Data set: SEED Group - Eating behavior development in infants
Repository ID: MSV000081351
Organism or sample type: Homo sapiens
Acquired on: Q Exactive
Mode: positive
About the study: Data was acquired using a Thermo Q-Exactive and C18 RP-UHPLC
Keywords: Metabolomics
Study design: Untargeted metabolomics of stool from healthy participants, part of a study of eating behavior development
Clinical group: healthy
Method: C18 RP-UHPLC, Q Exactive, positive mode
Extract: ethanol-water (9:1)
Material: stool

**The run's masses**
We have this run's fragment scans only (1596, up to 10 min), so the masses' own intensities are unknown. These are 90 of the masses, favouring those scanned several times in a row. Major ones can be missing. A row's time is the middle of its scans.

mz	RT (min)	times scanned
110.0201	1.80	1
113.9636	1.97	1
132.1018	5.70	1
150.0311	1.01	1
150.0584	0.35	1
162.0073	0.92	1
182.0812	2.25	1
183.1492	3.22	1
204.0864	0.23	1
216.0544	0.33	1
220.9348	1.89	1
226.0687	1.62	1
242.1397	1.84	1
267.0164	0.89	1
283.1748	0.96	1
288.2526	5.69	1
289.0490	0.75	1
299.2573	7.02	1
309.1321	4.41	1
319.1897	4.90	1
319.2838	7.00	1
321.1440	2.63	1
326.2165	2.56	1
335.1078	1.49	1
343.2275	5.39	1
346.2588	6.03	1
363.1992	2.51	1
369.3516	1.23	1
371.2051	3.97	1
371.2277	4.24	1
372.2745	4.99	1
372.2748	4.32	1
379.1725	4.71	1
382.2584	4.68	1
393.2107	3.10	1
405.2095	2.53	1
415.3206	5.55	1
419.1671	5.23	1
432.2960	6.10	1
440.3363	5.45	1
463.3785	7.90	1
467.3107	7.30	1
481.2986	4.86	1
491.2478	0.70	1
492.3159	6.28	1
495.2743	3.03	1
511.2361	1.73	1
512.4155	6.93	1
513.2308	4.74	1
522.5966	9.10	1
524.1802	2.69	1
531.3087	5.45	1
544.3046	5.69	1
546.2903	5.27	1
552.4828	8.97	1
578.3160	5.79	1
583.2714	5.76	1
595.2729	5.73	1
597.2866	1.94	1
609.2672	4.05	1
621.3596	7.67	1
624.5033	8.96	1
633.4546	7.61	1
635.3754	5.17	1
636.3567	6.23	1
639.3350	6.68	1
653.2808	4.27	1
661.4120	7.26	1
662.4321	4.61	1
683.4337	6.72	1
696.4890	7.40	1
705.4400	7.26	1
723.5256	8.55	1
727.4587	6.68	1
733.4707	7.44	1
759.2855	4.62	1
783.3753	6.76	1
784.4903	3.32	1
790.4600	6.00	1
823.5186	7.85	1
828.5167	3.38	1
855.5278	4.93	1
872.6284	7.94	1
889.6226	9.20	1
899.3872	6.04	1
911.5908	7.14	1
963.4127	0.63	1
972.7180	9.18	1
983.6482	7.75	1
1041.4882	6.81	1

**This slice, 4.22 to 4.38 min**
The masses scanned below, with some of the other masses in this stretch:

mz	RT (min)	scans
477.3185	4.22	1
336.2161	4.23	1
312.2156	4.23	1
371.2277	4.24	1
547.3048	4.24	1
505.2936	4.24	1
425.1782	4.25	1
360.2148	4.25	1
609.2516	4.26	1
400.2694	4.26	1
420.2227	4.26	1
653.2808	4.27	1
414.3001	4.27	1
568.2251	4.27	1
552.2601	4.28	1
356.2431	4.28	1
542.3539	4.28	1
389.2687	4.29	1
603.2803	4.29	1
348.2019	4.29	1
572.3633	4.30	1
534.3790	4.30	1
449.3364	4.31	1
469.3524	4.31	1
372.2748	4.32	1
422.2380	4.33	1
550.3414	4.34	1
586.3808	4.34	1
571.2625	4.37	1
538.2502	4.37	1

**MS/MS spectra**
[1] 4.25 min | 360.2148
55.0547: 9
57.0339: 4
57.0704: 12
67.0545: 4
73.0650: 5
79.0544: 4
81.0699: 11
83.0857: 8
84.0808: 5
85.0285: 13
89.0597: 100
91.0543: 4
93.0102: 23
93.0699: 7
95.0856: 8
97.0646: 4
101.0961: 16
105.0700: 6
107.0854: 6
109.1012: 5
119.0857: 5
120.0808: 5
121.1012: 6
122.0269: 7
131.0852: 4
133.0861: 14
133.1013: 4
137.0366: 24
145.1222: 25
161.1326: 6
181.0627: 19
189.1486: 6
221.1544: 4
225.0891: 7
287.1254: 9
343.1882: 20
Ion formula probably C19H31NNaO4+. Another ion of the same compound would help confirm this.
Fragment ions:
- 55.0547 = C4H7+
- 57.0339 = C3H5O+
- 57.0704 = C4H9+
- 67.0545 = C5H7+
- 73.0650 = C4H9O+
- 81.0699 = C6H9+
- 83.0857 = C6H11+
- 84.0808 = C5H10N+
- 85.0285 = C4H5O2+
- 93.0699 = C7H9+
- 95.0856 = C7H11+
- 97.0646 = C6H9O+
- 101.0961 = C6H13O+
- 105.0700 = C8H9+
- 107.0854 = C8H11+
- 109.1012 = C8H13+
- 119.0857 = C9H11+
- 120.0808 = C8H10N+
- 121.1012 = C9H13+
- 131.0852 = C10H11+
- 145.1222 = C8H17O2+
- 161.1326 = C12H17+
- 189.1486 = C10H21O3+
- 287.1254 = C15H20NaO4+ (C4H11N lost)
- 343.1882 = C19H28NaO4+ (NH3 lost)

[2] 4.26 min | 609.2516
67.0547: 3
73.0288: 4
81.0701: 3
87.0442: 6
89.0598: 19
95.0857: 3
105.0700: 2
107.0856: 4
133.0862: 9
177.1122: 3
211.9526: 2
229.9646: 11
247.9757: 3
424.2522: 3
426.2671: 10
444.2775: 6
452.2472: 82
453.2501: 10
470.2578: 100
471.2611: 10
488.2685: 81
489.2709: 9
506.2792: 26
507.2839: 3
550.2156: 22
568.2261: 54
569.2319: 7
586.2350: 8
Small ions: 89.0598 C4H9O2+, 87.0442 C4H7O2+. Commonly read as 89.0598 (polyethylene glycol unit), though other structures fit. No formula scored well. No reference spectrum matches.

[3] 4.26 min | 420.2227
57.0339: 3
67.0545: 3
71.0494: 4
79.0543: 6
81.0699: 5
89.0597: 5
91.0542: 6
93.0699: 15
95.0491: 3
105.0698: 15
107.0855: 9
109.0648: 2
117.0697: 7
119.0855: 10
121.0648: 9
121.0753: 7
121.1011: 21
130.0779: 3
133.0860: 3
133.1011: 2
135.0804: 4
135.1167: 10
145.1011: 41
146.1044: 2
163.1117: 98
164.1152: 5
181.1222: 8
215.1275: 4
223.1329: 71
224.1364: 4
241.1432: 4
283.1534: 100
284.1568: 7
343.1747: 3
Ion C19H34NO9+, likely [M+NH4]+ of C19H30O9; structure open.
Fragment ions:
- 79.0543 = C6H7+
- 81.0699 = C6H9+
- 89.0597 = C4H9O2+
- 91.0542 = C7H7+
- 93.0699 = C7H9+
- 105.0698 = C8H9+
- 107.0855 = C8H11+
- 117.0697 = C9H9+
- 119.0855 = C9H11+
- 121.0648 = C8H9O+
- 121.1011 = C9H13+
- 135.1167 = C10H15+
- 145.1011 = C11H13+
- 163.1117 = C11H15O+
- 181.1222 = C11H17O2+
- 223.1329 = C13H19O3+
- 283.1534 = C15H23O5+
Candidates for C19H30O9 [M+NH4]+, with the chance of each:
- CC(=O)OCC(OC(C)=O)C(OC(C)=O)C1OC(C)(C)CC(OC(C)=O)C1C 0.07
- CCC(OC(C)=O)C(C)C1OC(OC(C)=O)(C(=O)OC)CC(OC(C)=O)C1C 0.03
- other 0.90

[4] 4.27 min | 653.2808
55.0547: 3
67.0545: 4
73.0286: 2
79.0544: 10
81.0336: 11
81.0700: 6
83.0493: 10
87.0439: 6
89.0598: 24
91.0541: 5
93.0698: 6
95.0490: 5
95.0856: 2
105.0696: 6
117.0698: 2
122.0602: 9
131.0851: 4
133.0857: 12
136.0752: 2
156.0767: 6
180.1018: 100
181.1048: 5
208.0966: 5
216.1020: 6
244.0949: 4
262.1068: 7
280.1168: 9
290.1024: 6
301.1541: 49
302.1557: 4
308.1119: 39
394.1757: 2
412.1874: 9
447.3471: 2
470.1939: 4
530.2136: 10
Small ions: 156.0767 C6H10N3O2+, 122.0602 C7H8NO+, 105.0696 C8H9+, 93.0698 C7H9+, 91.0541 C7H7+, 89.0598 C4H9O2+, 87.0439 C4H7O2+, 83.0493 C5H7O+, 81.0700 C6H9+, 81.0336 C5H5O+, 79.0544 C6H7+. Commonly read as 89.0598 (polyethylene glycol unit), though other structures fit. No formula scored well. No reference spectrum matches.

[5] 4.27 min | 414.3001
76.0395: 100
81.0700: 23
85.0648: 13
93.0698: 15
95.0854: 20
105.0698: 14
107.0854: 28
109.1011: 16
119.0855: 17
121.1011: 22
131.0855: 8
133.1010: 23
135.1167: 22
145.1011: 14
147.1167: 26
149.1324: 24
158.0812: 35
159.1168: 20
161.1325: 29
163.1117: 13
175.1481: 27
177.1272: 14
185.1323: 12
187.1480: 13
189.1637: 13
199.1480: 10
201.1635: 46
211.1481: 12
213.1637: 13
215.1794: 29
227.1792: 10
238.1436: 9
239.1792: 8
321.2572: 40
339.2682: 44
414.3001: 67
Ion formula C26H40NO3+; adduct and structure open. Class: Steroids and steroid derivatives.
Fragment ions:
- 76.0395 = C2H6NO2+
- 81.0700 = C6H9+
- 85.0648 = C5H9O+
- 93.0698 = C7H9+
- 95.0854 = C7H11+
- 105.0698 = C8H9+
- 107.0854 = C8H11+
- 109.1011 = C8H13+
- 119.0855 = C9H11+
- 121.1011 = C9H13+
- 131.0855 = C10H11+
- 135.1167 = C10H15+
- 145.1011 = C11H13+
- 147.1167 = C11H15+
- 149.1324 = C11H17+
- 158.0812 = C7H12NO3+
- 159.1168 = C12H15+
- 161.1325 = C12H17+
- 163.1117 = C11H15O+
- 175.1481 = C13H19+
- 177.1272 = C12H17O+
- 185.1323 = C14H17+
- 187.1480 = C14H19+
- 189.1637 = C14H21+
- 199.1480 = C15H19+
- 201.1635 = C15H21+
- 211.1481 = C16H19+
- 213.1637 = C16H21+
- 215.1794 = C16H23+
- 227.1792 = C17H23+
- 238.1436 = C13H20NO3+
- 239.1792 = C18H23+
- 321.2572 = C24H33+ (C2H7NO3 lost)
- 339.2682 = C24H35O+ (C2H5NO2 lost)
- 414.3001 = precursor

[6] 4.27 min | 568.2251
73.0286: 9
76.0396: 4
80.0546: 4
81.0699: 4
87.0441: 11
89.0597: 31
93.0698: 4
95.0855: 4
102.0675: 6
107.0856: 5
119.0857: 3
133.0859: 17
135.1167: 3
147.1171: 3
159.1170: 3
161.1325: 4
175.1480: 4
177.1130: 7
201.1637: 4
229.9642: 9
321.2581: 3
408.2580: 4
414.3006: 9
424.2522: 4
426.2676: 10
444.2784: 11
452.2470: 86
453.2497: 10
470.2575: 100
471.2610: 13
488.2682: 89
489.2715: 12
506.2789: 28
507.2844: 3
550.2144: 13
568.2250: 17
Neutral losses: H2O to 550.2144, SO3 to 488.2682. Small ions: 89.0597 C4H9O2+, 87.0441 C4H7O2+, 73.0286 C3H5O2+. Commonly read as 89.0597 (polyethylene glycol unit), though other structures fit. Candidate ion formulas, none certain: C24H44NO8P2S+ 0.09. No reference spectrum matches.

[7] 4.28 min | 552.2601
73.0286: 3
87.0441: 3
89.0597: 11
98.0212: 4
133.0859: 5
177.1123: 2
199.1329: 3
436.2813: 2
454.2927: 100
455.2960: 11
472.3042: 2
Ion C26H43NNaO8S+, likely [M+Na]+ of C26H43NO8S; structure open. Class: Steroids and steroid derivatives.
Fragment ions:
- 89.0597 = C4H9O2+
- 454.2927 = C26H41NNaO4+ (H2O4S lost)

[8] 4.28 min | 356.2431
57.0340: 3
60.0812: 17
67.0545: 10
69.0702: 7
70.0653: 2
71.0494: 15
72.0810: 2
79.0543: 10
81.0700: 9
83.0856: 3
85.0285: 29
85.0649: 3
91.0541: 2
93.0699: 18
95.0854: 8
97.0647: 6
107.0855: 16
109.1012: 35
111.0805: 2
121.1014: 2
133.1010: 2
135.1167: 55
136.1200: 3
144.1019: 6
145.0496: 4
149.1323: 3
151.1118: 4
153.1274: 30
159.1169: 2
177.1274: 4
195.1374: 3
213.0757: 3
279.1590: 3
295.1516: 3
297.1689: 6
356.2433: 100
acylcarnitine; CAR 12:2;O; C19H33NO5; [M+H]+.
Fragment ions:
- 57.0340 = C3H5O+
- 60.0812 = C3H10N+
- 67.0545 = C5H7+
- 69.0702 = C5H9+
- 71.0494 = C4H7O+
- 79.0543 = C6H7+
- 81.0700 = C6H9+
- 83.0856 = C6H11+
- 85.0285 = C4H5O2+
- 85.0649 = C5H9O+
- 93.0699 = C7H9+
- 95.0854 = C7H11+
- 97.0647 = C6H9O+
- 107.0855 = C8H11+
- 109.1012 = C8H13+
- 135.1167 = C10H15+
- 144.1019 = C7H14NO2+
- 145.0496 = C6H9O4+
- 149.1323 = C11H17+
- 151.1118 = C10H15O+
- 153.1274 = C10H17O+
- 177.1274 = C12H17O+
- 195.1374 = C12H19O2+
- 213.0757 = C10H13O5+
- 279.1590 = C16H23O4+
- 297.1689 = C16H25O5+ (C3H9N lost)
- 356.2433 = precursor

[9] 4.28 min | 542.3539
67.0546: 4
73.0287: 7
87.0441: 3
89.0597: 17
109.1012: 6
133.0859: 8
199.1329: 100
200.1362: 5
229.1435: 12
Ion C25H52NO11+, likely [M+NH4]+ of C25H48O11; structure open.
Fragment ions:
- 73.0287 = C3H5O2+
- 89.0597 = C4H9O2+
- 109.1012 = C8H13+
- 199.1329 = C11H19O3+
- 229.1435 = C12H21O4+

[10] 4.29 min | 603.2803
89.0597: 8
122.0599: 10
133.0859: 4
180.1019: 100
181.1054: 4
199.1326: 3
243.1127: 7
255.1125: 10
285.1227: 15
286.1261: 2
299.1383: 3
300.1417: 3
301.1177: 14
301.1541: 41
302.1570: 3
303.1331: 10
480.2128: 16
Ion C33H39N4O7+, likely [M+H]+ of C33H38N4O7; structure open. Class: Tetrapyrroles and derivatives.
Fragment ions:
- 122.0599 = C7H8NO+
- 180.1019 = C10H14NO2+
- 243.1127 = C14H15N2O2+
- 255.1125 = C15H15N2O2+
- 285.1227 = C16H17N2O3+
- 301.1177 = C16H17N2O4+
- 301.1541 = C17H21N2O3+
- 303.1331 = C16H19N2O4+
- 480.2128 = C26H30N3O6+

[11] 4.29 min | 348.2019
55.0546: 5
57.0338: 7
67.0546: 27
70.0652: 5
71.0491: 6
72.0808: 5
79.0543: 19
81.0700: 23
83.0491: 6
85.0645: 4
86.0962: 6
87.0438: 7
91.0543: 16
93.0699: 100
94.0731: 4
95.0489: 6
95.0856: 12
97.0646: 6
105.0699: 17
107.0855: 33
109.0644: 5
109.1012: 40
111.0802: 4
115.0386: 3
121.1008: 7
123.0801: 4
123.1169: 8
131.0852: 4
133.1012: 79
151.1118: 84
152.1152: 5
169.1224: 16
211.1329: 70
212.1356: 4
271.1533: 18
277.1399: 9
Ion formula C16H30NO7+; adduct and structure open.
Fragment ions:
- 55.0546 = C4H7+
- 57.0338 = C3H5O+
- 67.0546 = C5H7+
- 71.0491 = C4H7O+
- 79.0543 = C6H7+
- 81.0700 = C6H9+
- 83.0491 = C5H7O+
- 85.0645 = C5H9O+
- 87.0438 = C4H7O2+
- 91.0543 = C7H7+
- 93.0699 = C7H9+
- 95.0489 = C6H7O+
- 95.0856 = C7H11+
- 97.0646 = C6H9O+
- 105.0699 = C8H9+
- 107.0855 = C8H11+
- 109.0644 = C7H9O+
- 109.1012 = C8H13+
- 111.0802 = C7H11O+
- 121.1008 = C9H13+
- 123.0801 = C8H11O+
- 123.1169 = C9H15+
- 131.0852 = C10H11+
- 151.1118 = C10H15O+
- 169.1224 = C10H17O2+
- 211.1329 = C12H19O3+
- 271.1533 = C14H23O5+ (C2H7NO2 lost)

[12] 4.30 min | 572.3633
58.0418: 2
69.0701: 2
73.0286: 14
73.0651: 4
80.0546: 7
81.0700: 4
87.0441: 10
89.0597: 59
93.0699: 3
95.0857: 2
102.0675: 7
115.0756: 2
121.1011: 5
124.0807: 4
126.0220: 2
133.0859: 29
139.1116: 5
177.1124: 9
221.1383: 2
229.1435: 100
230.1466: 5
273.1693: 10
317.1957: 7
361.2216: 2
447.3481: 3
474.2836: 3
Ion C26H54NO12+, likely [M+NH4]+ of C26H50O12; structure open.
Fragment ions:
- 73.0286 = C3H5O2+
- 87.0441 = C4H7O2+
- 89.0597 = C4H9O2+
- 121.1011 = C9H13+
- 139.1116 = C9H15O+
- 177.1124 = C8H17O4+
- 229.1435 = C12H21O4+
- 273.1693 = C14H25O5+
Candidates for C26H50O12 [M+NH4]+, with the chance of each:
- O=C(CCCCCCCCC(=O)OCCOCCOCCOCCO)OCCOCCOCCOCCO 0.17
- O=C(O)CCCCCCCCC(=O)OCCOCCOCCOCCOCCOCCOCCOCCO (in silico) 0.05
- other 0.78

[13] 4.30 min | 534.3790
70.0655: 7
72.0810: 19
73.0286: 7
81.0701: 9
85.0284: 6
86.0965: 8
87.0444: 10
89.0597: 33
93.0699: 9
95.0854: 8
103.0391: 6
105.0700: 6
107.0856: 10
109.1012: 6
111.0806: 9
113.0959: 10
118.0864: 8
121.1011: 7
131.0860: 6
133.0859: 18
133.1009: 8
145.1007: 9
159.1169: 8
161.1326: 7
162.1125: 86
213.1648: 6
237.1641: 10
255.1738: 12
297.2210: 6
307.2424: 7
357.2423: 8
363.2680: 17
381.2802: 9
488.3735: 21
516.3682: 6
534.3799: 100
Ion formula C31H52NO6+; adduct and structure open.
Fragment ions:
- 70.0655 = C4H8N+
- 72.0810 = C4H10N+
- 73.0286 = C3H5O2+
- 81.0701 = C6H9+
- 85.0284 = C4H5O2+
- 86.0965 = C5H12N+
- 87.0444 = C4H7O2+
- 93.0699 = C7H9+
- 95.0854 = C7H11+
- 103.0391 = C4H7O3+
- 105.0700 = C8H9+
- 107.0856 = C8H11+
- 109.1012 = C8H13+
- 111.0806 = C7H11O+
- 113.0959 = C7H13O+
- 118.0864 = C5H12NO2+
- 121.1011 = C9H13+
- 131.0860 = C10H11+
- 145.1007 = C11H13+
- 159.1169 = C12H15+
- 161.1326 = C12H17+
- 162.1125 = C7H16NO3+
- 213.1648 = C16H21+
- 237.1641 = C18H21+
- 255.1738 = C18H23O+
- 297.2210 = C21H29O+
- 357.2423 = C23H33O3+
- 488.3735 = C30H50NO4+ (CH2O2 lost)
- 516.3682 = C31H50NO5+ (H2O lost)
- 534.3799 = precursor

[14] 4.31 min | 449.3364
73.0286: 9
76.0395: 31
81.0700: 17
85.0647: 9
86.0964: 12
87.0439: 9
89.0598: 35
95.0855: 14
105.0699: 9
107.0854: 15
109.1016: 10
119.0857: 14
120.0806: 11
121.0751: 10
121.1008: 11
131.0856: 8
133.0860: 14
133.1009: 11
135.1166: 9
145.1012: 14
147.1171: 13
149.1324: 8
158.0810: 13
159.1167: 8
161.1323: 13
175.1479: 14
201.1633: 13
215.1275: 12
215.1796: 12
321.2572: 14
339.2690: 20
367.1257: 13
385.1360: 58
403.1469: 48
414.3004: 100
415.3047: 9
Ion formula probably C26H45N2O4+.
Fragment ions:
- 73.0286 = C3H5O2+
- 76.0395 = C2H6NO2+
- 81.0700 = C6H9+
- 85.0647 = C5H9O+
- 86.0964 = C5H12N+
- 87.0439 = C4H7O2+
- 95.0855 = C7H11+
- 105.0699 = C8H9+
- 107.0854 = C8H11+
- 109.1016 = C8H13+
- 119.0857 = C9H11+
- 120.0806 = C8H10N+
- 121.0751 = C7H9N2+
- 121.1008 = C9H13+
- 131.0856 = C10H11+
- 135.1166 = C10H15+
- 145.1012 = C11H13+
- 147.1171 = C11H15+
- 149.1324 = C11H17+
- 158.0810 = C7H12NO3+
- 159.1167 = C12H15+
- 161.1323 = C12H17+
- 175.1479 = C13H19+
- 201.1633 = C15H21+
- 215.1275 = C11H19O4+
- 215.1796 = C16H23+
- 321.2572 = C24H33+
- 339.2690 = C24H35O+
- 414.3004 = C26H40NO3+ (H2O + NH3 lost)
Candidates for C26H41NO4 [M+NH4]+, with the chance of each:
- CC(CCC(=O)NCC(=O)O)C1CCC2C3CC=C4CC(O)CCC4(C)C3CCC12C 0.10
- CC(CCC(=O)NCC(=O)O)C1CCC2C3C(O)CC4C=CCCC4(C)C3CCC12C (in silico) 0.04
- other 0.86

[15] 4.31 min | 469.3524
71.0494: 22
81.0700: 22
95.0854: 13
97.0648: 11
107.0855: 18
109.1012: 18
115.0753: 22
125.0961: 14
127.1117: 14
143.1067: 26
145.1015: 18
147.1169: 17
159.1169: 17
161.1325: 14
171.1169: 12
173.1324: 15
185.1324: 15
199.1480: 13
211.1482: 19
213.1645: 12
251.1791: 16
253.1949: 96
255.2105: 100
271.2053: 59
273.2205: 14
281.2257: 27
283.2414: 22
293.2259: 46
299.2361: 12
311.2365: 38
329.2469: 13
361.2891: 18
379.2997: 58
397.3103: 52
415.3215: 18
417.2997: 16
Ion C27H49O6+, likely [M+H]+ of C27H48O6; structure open. Class: Steroids and steroid derivatives.
Fragment ions:
- 71.0494 = C4H7O+
- 81.0700 = C6H9+
- 95.0854 = C7H11+
- 97.0648 = C6H9O+
- 107.0855 = C8H11+
- 109.1012 = C8H13+
- 115.0753 = C6H11O2+
- 125.0961 = C8H13O+
- 127.1117 = C8H15O+
- 143.1067 = C8H15O2+
- 145.1015 = C11H13+
- 147.1169 = C11H15+
- 159.1169 = C12H15+
- 161.1325 = C12H17+
- 171.1169 = C13H15+
- 173.1324 = C13H17+
- 185.1324 = C14H17+
- 199.1480 = C15H19+
- 211.1482 = C16H19+
- 213.1645 = C16H21+
- 251.1791 = C19H23+
- 253.1949 = C19H25+
- 255.2105 = C19H27+
- 379.2997 = C27H39O+
- 397.3103 = C27H41O2+
- 415.3215 = C27H43O3+ (3 H2O lost)
- 417.2997 = C26H41O4+

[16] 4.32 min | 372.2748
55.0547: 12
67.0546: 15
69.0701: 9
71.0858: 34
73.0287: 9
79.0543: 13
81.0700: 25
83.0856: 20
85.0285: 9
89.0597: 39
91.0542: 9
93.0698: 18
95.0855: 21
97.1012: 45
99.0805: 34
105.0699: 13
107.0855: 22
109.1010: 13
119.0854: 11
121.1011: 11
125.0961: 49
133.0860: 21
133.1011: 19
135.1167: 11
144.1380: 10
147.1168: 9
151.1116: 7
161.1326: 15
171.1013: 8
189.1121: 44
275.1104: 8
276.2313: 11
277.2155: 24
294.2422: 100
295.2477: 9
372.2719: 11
Ion C20H38NO5+, likely [M+H]+ of C20H37NO5; structure open.
Fragment ions:
- 55.0547 = C4H7+
- 67.0546 = C5H7+
- 69.0701 = C5H9+
- 71.0858 = C5H11+
- 73.0287 = C3H5O2+
- 79.0543 = C6H7+
- 81.0700 = C6H9+
- 83.0856 = C6H11+
- 85.0285 = C4H5O2+
- 91.0542 = C7H7+
- 93.0698 = C7H9+
- 95.0855 = C7H11+
- 97.1012 = C7H13+
- 99.0805 = C6H11O+
- 105.0699 = C8H9+
- 107.0855 = C8H11+
- 109.1010 = C8H13+
- 119.0854 = C9H11+
- 121.1011 = C9H13+
- 125.0961 = C8H13O+
- 135.1167 = C10H15+
- 144.1380 = C8H18NO+
- 147.1168 = C11H15+
- 151.1116 = C10H15O+
- 161.1326 = C12H17+
- 171.1013 = C9H15O3+
- 189.1121 = C9H17O4+
- 276.2313 = C18H30NO+
- 277.2155 = C18H29O2+
- 294.2422 = C18H32NO2+ (C2H6O3 lost)
- 372.2719 = precursor

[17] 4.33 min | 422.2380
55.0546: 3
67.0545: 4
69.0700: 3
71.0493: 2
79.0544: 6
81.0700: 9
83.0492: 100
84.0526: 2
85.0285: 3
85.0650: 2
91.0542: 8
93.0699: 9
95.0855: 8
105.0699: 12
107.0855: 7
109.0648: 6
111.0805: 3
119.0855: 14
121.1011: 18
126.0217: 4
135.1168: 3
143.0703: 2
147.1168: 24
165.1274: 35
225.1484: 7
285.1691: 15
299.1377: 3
Ion C19H36NO9+, likely [M+NH4]+ of C19H32O9; structure open. Class: Carboxylic acids and derivatives.
Fragment ions:
- 79.0544 = C6H7+
- 81.0700 = C6H9+
- 83.0492 = C5H7O+
- 91.0542 = C7H7+
- 93.0699 = C7H9+
- 95.0855 = C7H11+
- 105.0699 = C8H9+
- 107.0855 = C8H11+
- 109.0648 = C7H9O+
- 119.0855 = C9H11+
- 121.1011 = C9H13+
- 147.1168 = C11H15+
- 165.1274 = C11H17O+
- 225.1484 = C13H21O3+
- 285.1691 = C15H25O5+

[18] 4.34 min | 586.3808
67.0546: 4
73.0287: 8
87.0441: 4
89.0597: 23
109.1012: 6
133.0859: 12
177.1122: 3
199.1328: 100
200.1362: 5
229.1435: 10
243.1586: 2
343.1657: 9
Ion C27H56NO12+, likely [M+NH4]+ of C27H52O12; structure open.
Fragment ions:
- 73.0287 = C3H5O2+
- 89.0597 = C4H9O2+
- 109.1012 = C8H13+
- 199.1328 = C11H19O3+
- 229.1435 = C12H21O4+

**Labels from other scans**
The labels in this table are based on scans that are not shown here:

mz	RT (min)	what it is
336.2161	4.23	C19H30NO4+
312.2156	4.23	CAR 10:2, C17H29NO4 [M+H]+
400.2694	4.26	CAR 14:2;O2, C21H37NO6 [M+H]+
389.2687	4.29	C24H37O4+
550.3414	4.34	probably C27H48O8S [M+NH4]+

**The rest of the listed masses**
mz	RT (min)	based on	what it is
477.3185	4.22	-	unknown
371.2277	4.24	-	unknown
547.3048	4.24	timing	probably [M+NH4]+ of the molecule that gives 552.2601 (C26H43NO8S)
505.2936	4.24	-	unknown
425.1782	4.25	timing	probably [M+Na]+ of the molecule that gives 420.2227 (C19H30O9)
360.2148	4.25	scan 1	tentatively C19H31NNaO4+
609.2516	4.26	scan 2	unknown
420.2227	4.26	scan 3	probably C19H30O9 [M+NH4]+
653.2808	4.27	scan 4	unknown
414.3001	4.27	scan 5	C26H40NO3+
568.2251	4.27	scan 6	unknown
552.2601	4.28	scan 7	probably C26H43NO8S [M+Na]+
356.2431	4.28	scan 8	CAR 12:2;O, C19H33NO5 [M+H]+
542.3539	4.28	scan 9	probably C25H48O11 [M+NH4]+
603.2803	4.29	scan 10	probably C33H38N4O7 [M+H]+
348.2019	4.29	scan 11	C16H30NO7+
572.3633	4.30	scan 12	probably C26H50O12 [M+NH4]+
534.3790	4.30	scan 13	C31H52NO6+
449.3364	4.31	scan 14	tentatively C26H45N2O4+
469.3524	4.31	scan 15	probably C27H48O6 [M+H]+
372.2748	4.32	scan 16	probably C20H37NO5 [M+H]+
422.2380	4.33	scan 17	probably C19H32O9 [M+NH4]+
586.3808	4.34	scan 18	probably C27H52O12 [M+NH4]+
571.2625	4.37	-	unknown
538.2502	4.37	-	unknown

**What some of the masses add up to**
- At 4.26 min, 2 masses probably come from one molecule, C19H30O9: 420.2227 [M+NH4]+ and 425.1782 [M+Na]+.
- At 4.28 min, 2 masses probably come from one molecule, C26H43NO8S: 552.2601 [M+Na]+ and 547.3048 [M+NH4]+.